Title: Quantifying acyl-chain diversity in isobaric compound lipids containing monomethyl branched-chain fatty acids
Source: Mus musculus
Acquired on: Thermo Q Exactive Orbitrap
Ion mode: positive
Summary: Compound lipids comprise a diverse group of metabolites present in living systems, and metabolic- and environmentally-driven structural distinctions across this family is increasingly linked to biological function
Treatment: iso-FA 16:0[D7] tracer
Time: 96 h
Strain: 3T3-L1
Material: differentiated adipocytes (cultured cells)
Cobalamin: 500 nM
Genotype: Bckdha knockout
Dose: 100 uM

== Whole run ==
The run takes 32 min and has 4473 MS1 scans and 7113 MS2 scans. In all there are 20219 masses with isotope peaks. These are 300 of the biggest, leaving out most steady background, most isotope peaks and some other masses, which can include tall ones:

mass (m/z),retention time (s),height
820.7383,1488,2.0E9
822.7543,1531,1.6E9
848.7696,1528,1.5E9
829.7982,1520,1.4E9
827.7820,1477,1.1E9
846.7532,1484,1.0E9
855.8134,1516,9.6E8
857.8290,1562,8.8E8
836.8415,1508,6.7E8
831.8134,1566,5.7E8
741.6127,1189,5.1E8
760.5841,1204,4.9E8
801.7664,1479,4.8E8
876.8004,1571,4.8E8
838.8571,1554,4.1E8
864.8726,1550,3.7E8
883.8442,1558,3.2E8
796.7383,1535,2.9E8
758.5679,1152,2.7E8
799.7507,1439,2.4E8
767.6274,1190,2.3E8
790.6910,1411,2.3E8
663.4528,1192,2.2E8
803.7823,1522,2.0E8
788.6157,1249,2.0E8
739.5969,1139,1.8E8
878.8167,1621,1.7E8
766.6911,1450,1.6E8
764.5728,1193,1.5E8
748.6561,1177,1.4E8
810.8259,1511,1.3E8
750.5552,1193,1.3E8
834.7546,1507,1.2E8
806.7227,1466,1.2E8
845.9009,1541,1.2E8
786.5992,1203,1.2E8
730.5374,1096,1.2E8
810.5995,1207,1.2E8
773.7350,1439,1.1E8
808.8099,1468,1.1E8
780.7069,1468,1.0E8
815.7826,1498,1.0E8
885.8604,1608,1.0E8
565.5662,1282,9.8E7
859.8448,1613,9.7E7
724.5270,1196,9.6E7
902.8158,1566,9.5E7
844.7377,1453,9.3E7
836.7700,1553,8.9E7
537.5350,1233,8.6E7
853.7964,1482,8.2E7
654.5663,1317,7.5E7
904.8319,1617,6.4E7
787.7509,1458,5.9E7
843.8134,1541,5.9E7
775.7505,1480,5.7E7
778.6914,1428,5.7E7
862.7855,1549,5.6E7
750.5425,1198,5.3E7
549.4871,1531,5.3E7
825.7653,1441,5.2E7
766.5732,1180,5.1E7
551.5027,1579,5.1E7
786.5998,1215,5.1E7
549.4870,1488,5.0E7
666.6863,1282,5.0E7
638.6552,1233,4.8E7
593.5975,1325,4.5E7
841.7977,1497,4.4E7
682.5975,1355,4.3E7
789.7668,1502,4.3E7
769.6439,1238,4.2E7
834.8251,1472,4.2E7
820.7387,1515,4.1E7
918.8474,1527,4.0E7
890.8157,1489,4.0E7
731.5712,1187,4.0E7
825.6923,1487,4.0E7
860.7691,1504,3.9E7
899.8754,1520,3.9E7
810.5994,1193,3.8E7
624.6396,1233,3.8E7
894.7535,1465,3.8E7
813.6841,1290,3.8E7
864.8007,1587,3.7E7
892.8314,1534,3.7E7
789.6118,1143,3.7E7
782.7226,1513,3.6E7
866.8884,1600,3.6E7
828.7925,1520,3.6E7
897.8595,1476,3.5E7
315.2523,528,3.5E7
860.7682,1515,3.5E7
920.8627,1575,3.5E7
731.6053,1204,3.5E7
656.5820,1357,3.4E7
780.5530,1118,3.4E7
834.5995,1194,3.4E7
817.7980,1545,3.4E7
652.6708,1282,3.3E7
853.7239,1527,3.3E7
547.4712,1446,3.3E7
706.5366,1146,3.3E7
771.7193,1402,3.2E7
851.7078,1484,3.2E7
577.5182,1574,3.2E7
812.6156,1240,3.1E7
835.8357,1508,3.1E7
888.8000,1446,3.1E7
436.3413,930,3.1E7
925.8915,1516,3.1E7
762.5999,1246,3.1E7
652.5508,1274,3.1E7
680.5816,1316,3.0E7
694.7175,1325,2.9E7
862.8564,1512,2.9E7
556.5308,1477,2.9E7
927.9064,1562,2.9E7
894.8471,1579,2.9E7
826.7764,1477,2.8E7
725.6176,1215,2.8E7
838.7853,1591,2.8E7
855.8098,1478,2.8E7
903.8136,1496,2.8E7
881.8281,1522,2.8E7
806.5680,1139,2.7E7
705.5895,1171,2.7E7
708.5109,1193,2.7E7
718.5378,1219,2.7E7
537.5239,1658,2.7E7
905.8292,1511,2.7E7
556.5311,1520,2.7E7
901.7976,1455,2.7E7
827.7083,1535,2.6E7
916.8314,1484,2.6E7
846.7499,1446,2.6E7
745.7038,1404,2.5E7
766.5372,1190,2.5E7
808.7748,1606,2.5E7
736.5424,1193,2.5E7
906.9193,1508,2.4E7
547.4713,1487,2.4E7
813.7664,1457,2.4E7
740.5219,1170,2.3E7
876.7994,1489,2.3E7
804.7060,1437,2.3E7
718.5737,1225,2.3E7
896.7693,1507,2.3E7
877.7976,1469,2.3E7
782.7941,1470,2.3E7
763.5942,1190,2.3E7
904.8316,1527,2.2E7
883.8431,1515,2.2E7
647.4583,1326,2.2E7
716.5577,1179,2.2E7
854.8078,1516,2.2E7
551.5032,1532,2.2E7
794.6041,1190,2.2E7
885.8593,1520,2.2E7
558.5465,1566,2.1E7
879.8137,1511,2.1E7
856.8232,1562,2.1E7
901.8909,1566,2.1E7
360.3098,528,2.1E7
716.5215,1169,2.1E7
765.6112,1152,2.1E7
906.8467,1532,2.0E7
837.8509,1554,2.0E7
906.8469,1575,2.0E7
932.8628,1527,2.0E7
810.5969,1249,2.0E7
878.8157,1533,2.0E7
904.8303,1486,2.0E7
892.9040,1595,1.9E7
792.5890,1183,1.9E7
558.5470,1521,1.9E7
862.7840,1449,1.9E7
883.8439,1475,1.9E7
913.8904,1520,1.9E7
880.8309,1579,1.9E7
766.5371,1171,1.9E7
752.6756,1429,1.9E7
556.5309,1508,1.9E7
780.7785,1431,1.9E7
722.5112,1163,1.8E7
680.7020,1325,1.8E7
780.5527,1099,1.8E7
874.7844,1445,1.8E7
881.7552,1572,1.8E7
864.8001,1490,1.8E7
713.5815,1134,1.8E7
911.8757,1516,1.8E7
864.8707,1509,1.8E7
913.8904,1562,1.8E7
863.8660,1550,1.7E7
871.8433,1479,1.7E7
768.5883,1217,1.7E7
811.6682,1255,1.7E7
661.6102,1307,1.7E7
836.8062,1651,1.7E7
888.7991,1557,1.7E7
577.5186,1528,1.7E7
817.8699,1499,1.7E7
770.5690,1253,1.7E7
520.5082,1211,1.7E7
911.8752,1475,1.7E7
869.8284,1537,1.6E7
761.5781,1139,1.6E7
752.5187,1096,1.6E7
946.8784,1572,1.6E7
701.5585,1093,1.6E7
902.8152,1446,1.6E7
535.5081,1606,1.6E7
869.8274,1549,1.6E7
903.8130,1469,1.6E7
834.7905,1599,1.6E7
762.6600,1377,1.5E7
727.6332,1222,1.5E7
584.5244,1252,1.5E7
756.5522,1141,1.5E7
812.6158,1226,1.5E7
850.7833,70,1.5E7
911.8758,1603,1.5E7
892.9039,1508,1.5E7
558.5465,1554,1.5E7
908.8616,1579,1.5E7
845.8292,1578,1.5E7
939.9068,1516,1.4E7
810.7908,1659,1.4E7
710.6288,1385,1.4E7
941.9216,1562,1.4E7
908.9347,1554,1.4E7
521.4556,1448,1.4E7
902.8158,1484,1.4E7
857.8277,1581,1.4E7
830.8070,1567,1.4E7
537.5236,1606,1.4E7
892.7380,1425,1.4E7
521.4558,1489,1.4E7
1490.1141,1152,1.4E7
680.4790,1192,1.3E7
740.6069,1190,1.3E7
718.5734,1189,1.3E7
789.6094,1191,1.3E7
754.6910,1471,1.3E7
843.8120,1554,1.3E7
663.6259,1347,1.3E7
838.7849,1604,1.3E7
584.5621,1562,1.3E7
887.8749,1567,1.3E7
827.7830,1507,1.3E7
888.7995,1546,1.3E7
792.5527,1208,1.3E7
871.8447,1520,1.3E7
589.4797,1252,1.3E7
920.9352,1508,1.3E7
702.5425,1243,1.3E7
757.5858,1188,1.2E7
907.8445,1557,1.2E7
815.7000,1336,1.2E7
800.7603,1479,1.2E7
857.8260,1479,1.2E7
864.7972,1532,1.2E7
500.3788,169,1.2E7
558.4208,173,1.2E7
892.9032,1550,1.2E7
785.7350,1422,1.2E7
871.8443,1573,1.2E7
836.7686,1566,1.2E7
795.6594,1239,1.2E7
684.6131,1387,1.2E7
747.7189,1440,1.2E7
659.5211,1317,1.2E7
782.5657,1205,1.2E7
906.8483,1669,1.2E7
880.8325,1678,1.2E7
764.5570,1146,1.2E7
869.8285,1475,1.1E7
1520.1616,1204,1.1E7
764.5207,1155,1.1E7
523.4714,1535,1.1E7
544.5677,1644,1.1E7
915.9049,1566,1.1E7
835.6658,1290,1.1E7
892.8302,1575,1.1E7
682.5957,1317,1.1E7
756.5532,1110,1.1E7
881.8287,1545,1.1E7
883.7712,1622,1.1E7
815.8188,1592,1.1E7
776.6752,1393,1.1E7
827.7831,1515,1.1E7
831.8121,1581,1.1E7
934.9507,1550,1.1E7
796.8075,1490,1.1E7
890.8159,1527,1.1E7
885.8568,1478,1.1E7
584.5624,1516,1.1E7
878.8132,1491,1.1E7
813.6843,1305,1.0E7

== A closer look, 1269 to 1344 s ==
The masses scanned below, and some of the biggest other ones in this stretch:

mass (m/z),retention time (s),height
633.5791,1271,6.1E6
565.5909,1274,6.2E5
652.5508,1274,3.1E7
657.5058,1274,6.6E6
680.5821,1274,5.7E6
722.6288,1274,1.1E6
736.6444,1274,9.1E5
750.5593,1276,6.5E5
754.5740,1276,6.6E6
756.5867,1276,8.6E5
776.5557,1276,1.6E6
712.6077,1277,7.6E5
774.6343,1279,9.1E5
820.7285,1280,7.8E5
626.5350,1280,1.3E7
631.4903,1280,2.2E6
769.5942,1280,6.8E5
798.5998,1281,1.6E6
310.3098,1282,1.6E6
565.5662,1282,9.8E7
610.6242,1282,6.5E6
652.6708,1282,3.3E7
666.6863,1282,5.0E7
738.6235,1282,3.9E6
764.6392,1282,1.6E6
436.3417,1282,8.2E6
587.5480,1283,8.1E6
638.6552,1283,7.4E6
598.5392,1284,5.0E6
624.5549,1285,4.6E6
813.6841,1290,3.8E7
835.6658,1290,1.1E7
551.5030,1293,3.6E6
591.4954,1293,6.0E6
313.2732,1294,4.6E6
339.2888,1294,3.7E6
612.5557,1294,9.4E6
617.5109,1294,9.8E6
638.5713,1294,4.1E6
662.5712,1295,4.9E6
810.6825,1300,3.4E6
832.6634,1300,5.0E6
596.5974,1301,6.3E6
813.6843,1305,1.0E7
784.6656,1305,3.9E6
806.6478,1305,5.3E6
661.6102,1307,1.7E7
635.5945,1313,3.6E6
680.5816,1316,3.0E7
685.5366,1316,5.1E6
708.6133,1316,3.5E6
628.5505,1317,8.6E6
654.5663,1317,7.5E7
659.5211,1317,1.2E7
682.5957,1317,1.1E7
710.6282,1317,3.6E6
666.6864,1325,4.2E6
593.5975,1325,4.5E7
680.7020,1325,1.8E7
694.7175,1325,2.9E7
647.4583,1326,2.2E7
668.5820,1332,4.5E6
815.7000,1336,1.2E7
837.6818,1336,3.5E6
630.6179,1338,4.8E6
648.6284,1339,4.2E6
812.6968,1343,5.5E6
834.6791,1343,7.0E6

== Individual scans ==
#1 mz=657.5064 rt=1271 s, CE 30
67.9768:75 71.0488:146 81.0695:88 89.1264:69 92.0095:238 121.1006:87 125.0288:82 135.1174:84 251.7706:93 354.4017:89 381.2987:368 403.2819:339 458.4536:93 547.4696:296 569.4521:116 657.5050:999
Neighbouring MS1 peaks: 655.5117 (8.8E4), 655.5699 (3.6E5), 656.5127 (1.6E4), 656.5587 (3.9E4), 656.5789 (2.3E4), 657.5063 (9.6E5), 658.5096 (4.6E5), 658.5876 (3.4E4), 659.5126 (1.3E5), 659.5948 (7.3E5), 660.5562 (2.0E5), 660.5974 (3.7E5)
Tentative composition C39H70NaO6+.
Peak formulas, by exact mass:
  71.0488 C4H7O+
  81.0695 C6H9+
  121.1006 C9H13+
  135.1174 C10H15+
  381.2987 C23H41O4+
  569.4521 C35H62NaO4+
  657.5050 precursor

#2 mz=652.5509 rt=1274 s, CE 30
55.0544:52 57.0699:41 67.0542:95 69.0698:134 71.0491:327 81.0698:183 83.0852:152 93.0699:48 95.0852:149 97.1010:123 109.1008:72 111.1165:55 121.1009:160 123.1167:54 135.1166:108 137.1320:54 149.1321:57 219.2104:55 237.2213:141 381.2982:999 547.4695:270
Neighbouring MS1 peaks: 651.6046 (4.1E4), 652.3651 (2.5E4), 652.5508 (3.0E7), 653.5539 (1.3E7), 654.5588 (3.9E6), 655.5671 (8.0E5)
Tentative composition C39H74NO6+.
Peak formulas, by exact mass:
  55.0544 C4H7+
  57.0699 C4H9+
  67.0542 C5H7+
  69.0698 C5H9+
  71.0491 C4H7O+
  81.0698 C6H9+
  83.0852 C6H11+
  93.0699 C7H9+
  95.0852 C7H11+
  97.1010 C7H13+
  109.1008 C8H13+
  111.1165 C8H15+
  121.1009 C9H13+
  123.1167 C9H15+
  135.1166 C10H15+
  137.1320 C10H17+
  149.1321 C11H17+
  219.2104 C16H27+
  237.2213 C16H29O+
  381.2982 C23H41O4+
  547.4695 C35H63O4+

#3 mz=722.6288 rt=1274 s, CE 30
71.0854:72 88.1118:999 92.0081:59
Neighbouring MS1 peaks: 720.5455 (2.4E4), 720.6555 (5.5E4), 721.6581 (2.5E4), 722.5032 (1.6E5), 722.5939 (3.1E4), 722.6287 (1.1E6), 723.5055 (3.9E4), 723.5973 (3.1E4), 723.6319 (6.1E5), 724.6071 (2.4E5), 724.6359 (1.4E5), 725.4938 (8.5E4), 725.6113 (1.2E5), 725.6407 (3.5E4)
Formula candidates: C44H84NO6+ 0.74. Low-mass fragments fit 88.1118 C5H14N+, 71.0854 C5H11+.

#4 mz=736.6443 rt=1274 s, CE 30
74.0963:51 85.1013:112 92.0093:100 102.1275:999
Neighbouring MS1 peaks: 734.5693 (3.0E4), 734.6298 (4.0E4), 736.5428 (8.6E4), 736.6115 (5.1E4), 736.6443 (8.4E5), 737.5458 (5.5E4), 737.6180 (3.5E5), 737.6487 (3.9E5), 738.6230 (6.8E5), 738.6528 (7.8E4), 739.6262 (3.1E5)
Tentative composition C45H86NO6+. Estimated probability 0.65.
Peak formulas, by exact mass:
  85.1013 C6H13+

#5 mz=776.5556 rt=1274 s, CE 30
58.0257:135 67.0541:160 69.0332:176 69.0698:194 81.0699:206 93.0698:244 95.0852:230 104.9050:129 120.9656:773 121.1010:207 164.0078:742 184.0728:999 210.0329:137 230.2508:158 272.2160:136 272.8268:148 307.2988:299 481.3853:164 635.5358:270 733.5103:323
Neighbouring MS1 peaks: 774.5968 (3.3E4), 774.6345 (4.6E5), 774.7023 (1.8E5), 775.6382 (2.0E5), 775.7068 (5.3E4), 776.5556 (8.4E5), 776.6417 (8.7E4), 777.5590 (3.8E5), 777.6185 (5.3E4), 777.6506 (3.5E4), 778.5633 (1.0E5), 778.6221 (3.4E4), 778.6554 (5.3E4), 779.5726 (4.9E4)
Tentative composition C43H80NNaO7P+. Estimated probability 0.77.
Peak formulas, by exact mass:
  67.0541 C5H7+
  69.0332 C4H5O+
  69.0698 C5H9+
  81.0699 C6H9+
  93.0698 C7H9+
  95.0852 C7H11+
  121.1010 C9H13+
  164.0078 C2H8NNaO4P+
  307.2988 C21H39O+
  733.5103 C41H75NaO7P+

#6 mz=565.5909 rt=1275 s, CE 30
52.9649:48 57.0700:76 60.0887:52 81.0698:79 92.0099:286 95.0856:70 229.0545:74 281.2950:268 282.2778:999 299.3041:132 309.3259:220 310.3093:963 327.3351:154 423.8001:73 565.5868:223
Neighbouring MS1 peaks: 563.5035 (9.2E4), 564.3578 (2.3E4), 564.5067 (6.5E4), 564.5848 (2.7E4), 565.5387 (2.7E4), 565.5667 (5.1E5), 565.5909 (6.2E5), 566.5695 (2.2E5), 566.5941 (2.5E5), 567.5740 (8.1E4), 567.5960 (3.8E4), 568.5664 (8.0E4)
Low-mass fragments fit 95.0856 C7H11+, 81.0698 C6H9+, 57.0700 C4H9+.

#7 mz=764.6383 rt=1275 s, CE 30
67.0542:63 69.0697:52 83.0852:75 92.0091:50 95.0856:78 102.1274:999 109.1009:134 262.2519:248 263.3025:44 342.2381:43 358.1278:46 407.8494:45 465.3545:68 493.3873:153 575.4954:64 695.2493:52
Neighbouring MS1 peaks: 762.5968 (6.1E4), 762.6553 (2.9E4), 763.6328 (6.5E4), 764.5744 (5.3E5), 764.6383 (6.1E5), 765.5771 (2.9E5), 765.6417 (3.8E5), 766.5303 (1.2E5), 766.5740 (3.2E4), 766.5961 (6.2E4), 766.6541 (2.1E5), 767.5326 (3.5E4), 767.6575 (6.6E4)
Ion formula C46H86NO7+; adduct and structure open. Estimated probability 0.92. Likely class: Glycerolipids. This scan alone may not settle the call.
Peak formulas, by exact mass:
  67.0542 C5H7+
  69.0697 C5H9+
  83.0852 C6H11+
  95.0856 C7H11+
  109.1009 C8H13+
  262.2519 C18H32N+
  493.3873 C30H53O5+

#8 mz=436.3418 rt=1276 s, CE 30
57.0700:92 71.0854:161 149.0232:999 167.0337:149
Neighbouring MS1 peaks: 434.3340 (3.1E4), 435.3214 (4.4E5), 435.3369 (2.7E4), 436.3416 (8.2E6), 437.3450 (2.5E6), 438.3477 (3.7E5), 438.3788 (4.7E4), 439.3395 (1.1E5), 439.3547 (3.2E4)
Likely formula C26H42O4 ([M+NH4]+, ion C26H46NO4+). Estimated probability 0.93. Likely class: Benzene and substituted derivatives.
Peak formulas, by exact mass:
  57.0700 C4H9+
  71.0854 C5H11+
  149.0232 C8H5O3+
  167.0337 C8H7O4+
Ranked candidates for C26H42O4 [M+NH4]+:
  Dinonyl phthalate, CCCCCCCCCOC(=O)c1ccccc1C(=O)OCCCCCCCCC, p=11%
  Octyl decyl phthalate, CCCCCCCCCCOC(=O)c1ccccc1C(=O)OCCCCCCCC, p=5%
  1-O-heptyl 2-O-undecyl benzene-1,2-dicarboxylate, CCCCCCCCCCCOC(=O)c1ccccc1C(=O)OCCCCCCC, p=4%
  bis(2-ethylheptyl) benzene-1,2-dicarboxylate, CCCCCC(CC)COC(=O)c1ccccc1C(=O)OCC(CC)CCCCC, p=3%
  none of these, p=77%

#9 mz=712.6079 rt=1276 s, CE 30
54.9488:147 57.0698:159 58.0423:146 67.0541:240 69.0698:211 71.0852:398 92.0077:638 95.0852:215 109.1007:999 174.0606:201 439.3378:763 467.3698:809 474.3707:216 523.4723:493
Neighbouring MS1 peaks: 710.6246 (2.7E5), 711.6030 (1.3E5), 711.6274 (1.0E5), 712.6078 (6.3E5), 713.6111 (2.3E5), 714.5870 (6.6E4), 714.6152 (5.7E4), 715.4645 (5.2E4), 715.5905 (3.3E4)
Tentative composition C42H82NO7+.

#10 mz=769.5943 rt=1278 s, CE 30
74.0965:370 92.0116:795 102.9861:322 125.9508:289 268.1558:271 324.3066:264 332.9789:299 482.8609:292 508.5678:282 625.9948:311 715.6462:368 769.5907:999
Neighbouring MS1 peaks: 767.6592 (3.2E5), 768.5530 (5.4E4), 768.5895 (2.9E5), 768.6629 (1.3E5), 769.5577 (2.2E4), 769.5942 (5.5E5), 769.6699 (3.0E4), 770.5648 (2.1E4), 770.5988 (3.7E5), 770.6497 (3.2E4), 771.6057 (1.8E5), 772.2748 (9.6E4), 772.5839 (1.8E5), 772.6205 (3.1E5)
Tentative composition C44H83NO7P+. The selected precursor is its M+1 isotope peak.

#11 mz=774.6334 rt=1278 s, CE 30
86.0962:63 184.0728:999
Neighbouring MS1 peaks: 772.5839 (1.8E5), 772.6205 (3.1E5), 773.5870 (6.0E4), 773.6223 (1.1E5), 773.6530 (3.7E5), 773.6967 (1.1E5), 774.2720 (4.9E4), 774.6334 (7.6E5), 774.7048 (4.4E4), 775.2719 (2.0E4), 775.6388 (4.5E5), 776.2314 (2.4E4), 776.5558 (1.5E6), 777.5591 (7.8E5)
ether phosphatidylcholine; PC O-36:1; C44H88NO7P; [M+H]+.
Peak formulas, by exact mass:
  86.0962 C5H12N+
  184.0728 C5H15NO4P+

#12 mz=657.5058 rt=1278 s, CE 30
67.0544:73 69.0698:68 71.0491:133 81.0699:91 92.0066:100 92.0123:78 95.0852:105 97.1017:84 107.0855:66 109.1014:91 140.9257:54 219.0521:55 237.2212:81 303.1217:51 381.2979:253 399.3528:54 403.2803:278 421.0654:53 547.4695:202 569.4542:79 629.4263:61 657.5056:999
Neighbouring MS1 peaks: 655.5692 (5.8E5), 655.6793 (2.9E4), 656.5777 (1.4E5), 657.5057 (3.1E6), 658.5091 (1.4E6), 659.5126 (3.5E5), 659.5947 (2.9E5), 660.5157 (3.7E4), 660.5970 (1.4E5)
Tentative composition C39H70NaO6+.
Peak formulas, by exact mass:
  67.0544 C5H7+
  69.0698 C5H9+
  71.0491 C4H7O+
  81.0699 C6H9+
  95.0852 C7H11+
  97.1017 C7H13+
  107.0855 C8H11+
  109.1014 C8H13+
  237.2212 C16H29O+
  381.2979 C23H41O4+
  403.2803 C23H40NaO4+
  657.5056 precursor

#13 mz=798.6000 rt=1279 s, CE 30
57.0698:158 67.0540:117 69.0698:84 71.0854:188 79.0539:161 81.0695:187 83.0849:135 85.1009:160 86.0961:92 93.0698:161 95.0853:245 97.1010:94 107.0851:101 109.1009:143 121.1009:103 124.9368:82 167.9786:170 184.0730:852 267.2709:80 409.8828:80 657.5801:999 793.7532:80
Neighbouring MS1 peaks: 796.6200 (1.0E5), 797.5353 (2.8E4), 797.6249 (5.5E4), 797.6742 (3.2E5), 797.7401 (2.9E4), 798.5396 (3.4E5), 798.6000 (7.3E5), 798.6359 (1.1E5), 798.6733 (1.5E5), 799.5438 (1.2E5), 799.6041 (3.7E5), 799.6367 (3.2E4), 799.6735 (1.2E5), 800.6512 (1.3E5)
Ion formula C45H85NO8P+; adduct and structure open. Estimated probability 1.00. Likely class: Glycerophospholipids.
Peak formulas, by exact mass:
  57.0698 C4H9+
  67.0540 C5H7+
  69.0698 C5H9+
  71.0854 C5H11+
  79.0539 C6H7+
  81.0695 C6H9+
  83.0849 C6H11+
  85.1009 C6H13+
  86.0961 C5H12N+
  93.0698 C7H9+
  95.0853 C7H11+
  97.1010 C7H13+
  107.0851 C8H11+
  109.1009 C8H13+
  121.1009 C9H13+
  184.0730 C5H15NO4P+
  657.5801 C43H77O4+

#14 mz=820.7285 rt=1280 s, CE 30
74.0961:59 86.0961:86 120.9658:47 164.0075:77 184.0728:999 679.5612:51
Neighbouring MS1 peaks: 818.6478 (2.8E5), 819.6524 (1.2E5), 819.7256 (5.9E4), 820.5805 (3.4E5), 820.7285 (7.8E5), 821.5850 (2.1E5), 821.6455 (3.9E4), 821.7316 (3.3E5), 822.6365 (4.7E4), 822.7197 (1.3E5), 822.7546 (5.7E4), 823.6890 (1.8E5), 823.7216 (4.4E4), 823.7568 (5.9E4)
Low-mass fragments fit 86.0961 C5H12N+, 74.0961 C4H12N+.

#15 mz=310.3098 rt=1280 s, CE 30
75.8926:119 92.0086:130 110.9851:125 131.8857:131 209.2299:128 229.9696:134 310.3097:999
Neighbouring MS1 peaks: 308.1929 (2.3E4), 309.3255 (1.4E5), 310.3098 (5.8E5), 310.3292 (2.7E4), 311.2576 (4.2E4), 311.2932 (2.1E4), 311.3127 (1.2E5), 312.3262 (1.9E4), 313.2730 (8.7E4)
Ion formula C20H40NO+; adduct and structure open. Possibly formed in the source.

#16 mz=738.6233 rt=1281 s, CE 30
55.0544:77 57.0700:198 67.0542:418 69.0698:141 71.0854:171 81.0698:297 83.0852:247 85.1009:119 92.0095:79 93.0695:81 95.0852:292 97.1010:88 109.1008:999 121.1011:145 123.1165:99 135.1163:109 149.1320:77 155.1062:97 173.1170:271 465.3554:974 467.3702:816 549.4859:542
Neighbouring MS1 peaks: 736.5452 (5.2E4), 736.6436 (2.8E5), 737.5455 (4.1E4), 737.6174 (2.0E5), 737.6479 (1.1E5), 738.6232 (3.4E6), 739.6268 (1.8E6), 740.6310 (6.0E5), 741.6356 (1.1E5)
Ion formula C44H84NO7+; adduct and structure open. Estimated probability 0.98. Likely class: Glycerolipids.
Peak formulas, by exact mass:
  55.0544 C4H7+
  57.0700 C4H9+
  67.0542 C5H7+
  69.0698 C5H9+
  71.0854 C5H11+
  81.0698 C6H9+
  83.0852 C6H11+
  85.1009 C6H13+
  93.0695 C7H9+
  95.0852 C7H11+
  97.1010 C7H13+
  109.1008 C8H13+
  121.1011 C9H13+
  123.1165 C9H15+
  135.1163 C10H15+
  149.1320 C11H17+
  155.1062 C9H15O2+
  173.1170 C9H17O3+
  465.3554 C28H49O5+
  467.3702 C28H51O5+
  549.4859 C35H65O4+

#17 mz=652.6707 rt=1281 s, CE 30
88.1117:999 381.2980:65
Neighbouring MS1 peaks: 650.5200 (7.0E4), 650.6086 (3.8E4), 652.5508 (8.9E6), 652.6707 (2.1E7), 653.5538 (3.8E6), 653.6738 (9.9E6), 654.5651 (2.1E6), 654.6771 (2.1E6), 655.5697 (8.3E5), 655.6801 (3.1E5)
Formula candidates: C41H86N3O2+ 0.51. Low-mass fragments fit 88.1117 C5H14N+.

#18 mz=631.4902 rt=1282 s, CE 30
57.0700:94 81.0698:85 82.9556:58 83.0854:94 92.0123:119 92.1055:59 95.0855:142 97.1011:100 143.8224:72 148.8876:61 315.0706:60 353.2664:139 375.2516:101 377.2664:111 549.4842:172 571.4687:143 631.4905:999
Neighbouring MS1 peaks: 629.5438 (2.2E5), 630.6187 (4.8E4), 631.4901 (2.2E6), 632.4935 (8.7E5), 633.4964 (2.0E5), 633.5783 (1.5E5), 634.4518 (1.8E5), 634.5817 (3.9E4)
Tentative composition C37H68NaO6+.
Peak formulas, by exact mass:
  57.0700 C4H9+
  81.0698 C6H9+
  83.0854 C6H11+
  95.0855 C7H11+
  97.1011 C7H13+
  549.4842 C33H66NaO4+
  571.4687 C35H64NaO4+
  631.4905 precursor

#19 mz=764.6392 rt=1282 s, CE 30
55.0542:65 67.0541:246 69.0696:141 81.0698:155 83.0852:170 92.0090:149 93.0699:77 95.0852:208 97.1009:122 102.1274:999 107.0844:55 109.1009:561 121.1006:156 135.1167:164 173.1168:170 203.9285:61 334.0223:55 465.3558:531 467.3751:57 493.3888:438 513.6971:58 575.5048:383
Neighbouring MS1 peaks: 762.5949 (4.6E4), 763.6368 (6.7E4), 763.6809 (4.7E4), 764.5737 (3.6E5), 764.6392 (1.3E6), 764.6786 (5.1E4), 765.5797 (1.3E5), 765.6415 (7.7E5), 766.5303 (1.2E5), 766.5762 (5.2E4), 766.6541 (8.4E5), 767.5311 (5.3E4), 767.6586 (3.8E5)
Ion formula C46H86NO7+; adduct and structure open. Estimated probability 0.94. Likely class: Glycerolipids.
Peak formulas, by exact mass:
  55.0542 C4H7+
  67.0541 C5H7+
  69.0696 C5H9+
  81.0698 C6H9+
  83.0852 C6H11+
  93.0699 C7H9+
  95.0852 C7H11+
  97.1009 C7H13+
  107.0844 C8H11+
  109.1009 C8H13+
  121.1006 C9H13+
  135.1167 C10H15+
  173.1168 C9H17O3+
  465.3558 C28H49O5+
  493.3888 C30H53O5+

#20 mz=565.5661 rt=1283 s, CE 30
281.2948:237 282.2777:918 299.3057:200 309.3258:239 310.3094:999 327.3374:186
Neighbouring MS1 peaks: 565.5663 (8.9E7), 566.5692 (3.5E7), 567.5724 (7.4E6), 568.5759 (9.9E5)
[M+H]+ of C36H72N2O2; a weak lead is N-[2-(hexadecanoylamino)ethyl]octadecanamide, CCCCCCCCCCCCCCCCCC(=O)NCCNC(=O)CCCCCCCCCCCCCCC or something close to it. Estimated probability 0.64. Likely class: Fatty Acyls.
Peak formulas, by exact mass:
  281.2948 C18H37N2+
  282.2777 C18H36NO+
  299.3057 C18H39N2O+
  309.3258 C20H41N2+
  310.3094 C20H40NO+

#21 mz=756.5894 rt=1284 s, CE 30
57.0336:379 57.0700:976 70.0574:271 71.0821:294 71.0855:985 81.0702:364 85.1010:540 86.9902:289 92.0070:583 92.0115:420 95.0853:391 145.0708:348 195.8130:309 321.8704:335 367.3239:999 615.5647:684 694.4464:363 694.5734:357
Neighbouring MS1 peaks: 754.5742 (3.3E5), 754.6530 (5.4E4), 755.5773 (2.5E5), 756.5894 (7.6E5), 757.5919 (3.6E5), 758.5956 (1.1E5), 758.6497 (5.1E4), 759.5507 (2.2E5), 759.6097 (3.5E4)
Tentative composition C43H83NO7P+.

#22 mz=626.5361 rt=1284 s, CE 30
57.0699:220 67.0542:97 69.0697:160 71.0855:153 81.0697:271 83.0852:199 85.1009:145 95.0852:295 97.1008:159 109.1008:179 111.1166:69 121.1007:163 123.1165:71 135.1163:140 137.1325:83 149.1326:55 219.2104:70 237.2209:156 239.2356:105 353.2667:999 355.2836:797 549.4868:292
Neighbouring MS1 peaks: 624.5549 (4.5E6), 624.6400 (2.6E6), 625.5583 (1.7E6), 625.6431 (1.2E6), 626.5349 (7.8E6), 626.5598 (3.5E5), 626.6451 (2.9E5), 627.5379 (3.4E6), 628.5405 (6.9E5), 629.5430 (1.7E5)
Tentative composition C37H72NO6+.
Peak formulas, by exact mass:
  57.0699 C4H9+
  67.0542 C5H7+
  69.0697 C5H9+
  71.0855 C5H11+
  81.0697 C6H9+
  83.0852 C6H11+
  85.1009 C6H13+
  95.0852 C7H11+
  97.1008 C7H13+
  109.1008 C8H13+
  111.1166 C8H15+
  121.1007 C9H13+
  123.1165 C9H15+
  135.1163 C10H15+
  137.1325 C10H17+
  149.1326 C11H17+
  219.2104 C16H27+
  237.2209 C16H29O+
  239.2356 C16H31O+
  353.2667 C21H37O4+
  355.2836 C21H39O4+
  549.4868 C35H65O4+

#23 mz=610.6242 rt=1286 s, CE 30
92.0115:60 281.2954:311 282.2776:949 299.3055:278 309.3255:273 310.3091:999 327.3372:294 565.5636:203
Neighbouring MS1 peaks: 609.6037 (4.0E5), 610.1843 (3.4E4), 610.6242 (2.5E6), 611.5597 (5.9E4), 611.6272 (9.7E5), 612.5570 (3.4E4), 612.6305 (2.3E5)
C38H80N3O2+ fits the precursor's mass; [M+H]+ of C38H79N3O2. Structure not assigned.
Peak formulas, by exact mass:
  281.2954 C18H37N2+
  282.2776 C18H36NO+
  299.3055 C18H39N2O+
  309.3255 C20H41N2+
  310.3091 C20H40NO+
  327.3372 C20H43N2O+
  565.5636 C36H73N2O2+

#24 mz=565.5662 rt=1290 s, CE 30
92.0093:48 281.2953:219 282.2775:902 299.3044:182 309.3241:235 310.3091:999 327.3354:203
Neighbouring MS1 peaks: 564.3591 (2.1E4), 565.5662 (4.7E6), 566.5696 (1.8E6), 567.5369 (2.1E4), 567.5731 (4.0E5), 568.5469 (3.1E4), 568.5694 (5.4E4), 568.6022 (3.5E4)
[M+H]+ of C36H72N2O2; a weak lead is N-[2-(hexadecanoylamino)ethyl]octadecanamide, CCCCCCCCCCCCCCCCCC(=O)NCCNC(=O)CCCCCCCCCCCCCCC or something close to it. Estimated probability 0.64. Likely class: Fatty Acyls.
Peak formulas, by exact mass:
  281.2953 C18H37N2+
  282.2775 C18H36NO+
  299.3044 C18H39N2O+
  310.3091 C20H40NO+
  327.3354 C20H43N2O+

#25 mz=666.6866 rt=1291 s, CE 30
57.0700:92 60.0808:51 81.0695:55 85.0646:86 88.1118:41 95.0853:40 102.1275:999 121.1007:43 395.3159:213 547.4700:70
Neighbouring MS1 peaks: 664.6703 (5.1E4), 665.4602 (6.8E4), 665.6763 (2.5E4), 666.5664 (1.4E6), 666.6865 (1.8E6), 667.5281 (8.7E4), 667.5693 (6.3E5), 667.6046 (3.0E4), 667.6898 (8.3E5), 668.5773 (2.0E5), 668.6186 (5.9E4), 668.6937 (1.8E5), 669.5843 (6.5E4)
Formula candidates: C42H88N3O2+ 0.32. Low-mass fragments fit 102.1275 C6H16N+, 85.0646 C5H9O+, 81.0695 C6H9+, 60.0808 C3H10N+, 57.0700 C4H9+.

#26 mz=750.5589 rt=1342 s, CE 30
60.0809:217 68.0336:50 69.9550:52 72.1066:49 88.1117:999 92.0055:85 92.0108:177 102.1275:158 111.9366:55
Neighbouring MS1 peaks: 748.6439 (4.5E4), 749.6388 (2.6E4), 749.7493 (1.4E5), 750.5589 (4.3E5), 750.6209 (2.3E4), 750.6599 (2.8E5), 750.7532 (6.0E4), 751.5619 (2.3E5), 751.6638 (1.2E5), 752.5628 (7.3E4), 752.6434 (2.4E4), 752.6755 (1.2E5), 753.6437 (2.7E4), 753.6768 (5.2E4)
Low-mass fragments fit 102.1275 C6H16N+, 88.1117 C5H14N+, 60.0809 C3H10N+.

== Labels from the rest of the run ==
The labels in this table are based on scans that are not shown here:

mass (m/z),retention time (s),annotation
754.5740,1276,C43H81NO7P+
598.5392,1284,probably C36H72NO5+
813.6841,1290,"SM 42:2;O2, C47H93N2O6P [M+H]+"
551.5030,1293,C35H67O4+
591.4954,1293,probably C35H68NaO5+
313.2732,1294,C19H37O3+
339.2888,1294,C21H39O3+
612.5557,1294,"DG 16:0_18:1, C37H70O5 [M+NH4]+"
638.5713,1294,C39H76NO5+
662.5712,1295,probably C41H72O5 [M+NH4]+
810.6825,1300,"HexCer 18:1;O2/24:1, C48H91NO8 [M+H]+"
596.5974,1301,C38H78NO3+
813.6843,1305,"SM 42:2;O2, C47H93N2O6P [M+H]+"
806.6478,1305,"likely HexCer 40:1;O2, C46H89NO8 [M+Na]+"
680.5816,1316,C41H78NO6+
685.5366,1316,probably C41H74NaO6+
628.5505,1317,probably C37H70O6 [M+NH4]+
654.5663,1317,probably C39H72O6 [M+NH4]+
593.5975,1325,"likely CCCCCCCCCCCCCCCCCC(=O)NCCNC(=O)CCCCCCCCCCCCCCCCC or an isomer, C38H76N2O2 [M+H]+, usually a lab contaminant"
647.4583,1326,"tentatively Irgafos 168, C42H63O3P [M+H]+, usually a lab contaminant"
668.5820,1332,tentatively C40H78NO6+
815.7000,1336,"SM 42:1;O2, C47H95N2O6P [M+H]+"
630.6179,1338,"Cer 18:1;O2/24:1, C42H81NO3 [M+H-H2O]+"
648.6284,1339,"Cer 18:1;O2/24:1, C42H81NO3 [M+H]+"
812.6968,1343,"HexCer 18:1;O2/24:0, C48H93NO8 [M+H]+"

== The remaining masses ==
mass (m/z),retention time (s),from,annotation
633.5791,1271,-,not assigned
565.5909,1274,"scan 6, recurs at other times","not assigned (perhaps background, or a peak's tail)"
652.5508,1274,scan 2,tentatively C39H74NO6+
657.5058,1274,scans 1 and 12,tentatively C39H70NaO6+
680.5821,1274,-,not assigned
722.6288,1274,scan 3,not assigned
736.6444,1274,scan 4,tentatively C45H86NO6+
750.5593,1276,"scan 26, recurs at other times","not assigned (perhaps background, or a peak's tail)"
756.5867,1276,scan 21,tentatively C43H83NO7P+
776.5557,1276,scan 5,tentatively C43H80NNaO7P+
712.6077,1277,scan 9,tentatively C42H82NO7+
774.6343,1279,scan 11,"PC O-36:1, C44H88NO7P [M+H]+"
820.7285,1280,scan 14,not assigned
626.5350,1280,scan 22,tentatively C37H72NO6+
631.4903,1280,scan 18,tentatively C37H68NaO6+
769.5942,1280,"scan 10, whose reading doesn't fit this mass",not assigned
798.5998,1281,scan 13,C45H85NO8P+
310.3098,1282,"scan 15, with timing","C20H40NO+, probably an in-source fragment of the molecule that gives 565.5662 (tentatively N-[2-(hexadecanoylamino)ethyl]octadecanamide or an isomer), usually a lab contaminant"
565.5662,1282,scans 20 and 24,"tentatively N-[2-(hexadecanoylamino)ethyl]octadecanamide or an isomer, C36H72N2O2 [M+H]+, usually a lab contaminant"
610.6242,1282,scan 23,probably C38H79N3O2 [M+H]+
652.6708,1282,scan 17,not assigned
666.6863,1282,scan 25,not assigned
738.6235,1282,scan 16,C44H84NO7+
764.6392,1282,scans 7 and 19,probably C46H86NO7+
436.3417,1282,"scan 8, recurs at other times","probably C26H42O4 [M+NH4]+ (perhaps background, or a peak's tail)"
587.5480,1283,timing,"probably [M+Na]+ of the molecule that gives 565.5662 (tentatively N-[2-(hexadecanoylamino)ethyl]octadecanamide or an isomer), usually a lab contaminant"
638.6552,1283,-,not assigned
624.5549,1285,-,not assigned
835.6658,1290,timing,probably [M+Na]+ of the molecule that gives 813.6841 (SM 42:2;O2)
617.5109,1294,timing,probably [M+Na]+ of the molecule that gives 612.5557 (DG 16:0_18:1)
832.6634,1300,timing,probably [M+Na]+ of the molecule that gives 810.6825 (HexCer 18:1;O2/24:1)
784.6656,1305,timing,probably [M+H]+ of the molecule that gives 806.6478 (likely HexCer 40:1;O2)
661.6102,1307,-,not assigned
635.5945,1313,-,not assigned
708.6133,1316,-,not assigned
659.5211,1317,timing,probably [M+Na]+ of the molecule that gives 654.5663 (C39H72O6)
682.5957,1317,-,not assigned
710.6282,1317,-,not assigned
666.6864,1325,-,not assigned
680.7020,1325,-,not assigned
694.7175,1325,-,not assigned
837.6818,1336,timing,probably [M+Na]+ of the molecule that gives 815.7000 (SM 42:1;O2)
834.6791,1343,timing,probably [M+Na]+ of the molecule that gives 812.6968 (HexCer 18:1;O2/24:0)

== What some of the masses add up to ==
- At 1282 s, 3 masses probably come from one molecule, tentatively N-[2-(hexadecanoylamino)ethyl]octadecanamide or an isomer (C36H72N2O2), usually a lab contaminant: 565.5662 [M+H]+, 587.5480 [M+Na]+ and 310.3098 fragment.
- At 1290 s, 2 masses probably come from one molecule, SM 42:2;O2 (C47H93N2O6P): 813.6841 [M+H]+ and 835.6658 [M+Na]+.
- At 1294 s, 2 masses probably come from one molecule, DG 16:0_18:1 (C37H70O5): 612.5557 [M+NH4]+ and 617.5109 [M+Na]+.
- At 1300 s, 2 masses probably come from one molecule, HexCer 18:1;O2/24:1 (C48H91NO8): 810.6825 [M+H]+ and 832.6634 [M+Na]+.
- At 1305 s, 2 masses probably come from one molecule, likely HexCer 40:1;O2 (C46H89NO8): 806.6478 [M+Na]+ and 784.6656 [M+H]+.
- At 1317 s, 2 masses probably come from one molecule, C39H72O6: 654.5663 [M+NH4]+ and 659.5211 [M+Na]+.
- At 1336 s, 2 masses probably come from one molecule, SM 42:1;O2 (C47H95N2O6P): 815.7000 [M+H]+ and 837.6818 [M+Na]+.
- At 1343 s, 2 masses probably come from one molecule, HexCer 18:1;O2/24:0 (C48H93NO8): 812.6968 [M+H]+ and 834.6791 [M+Na]+.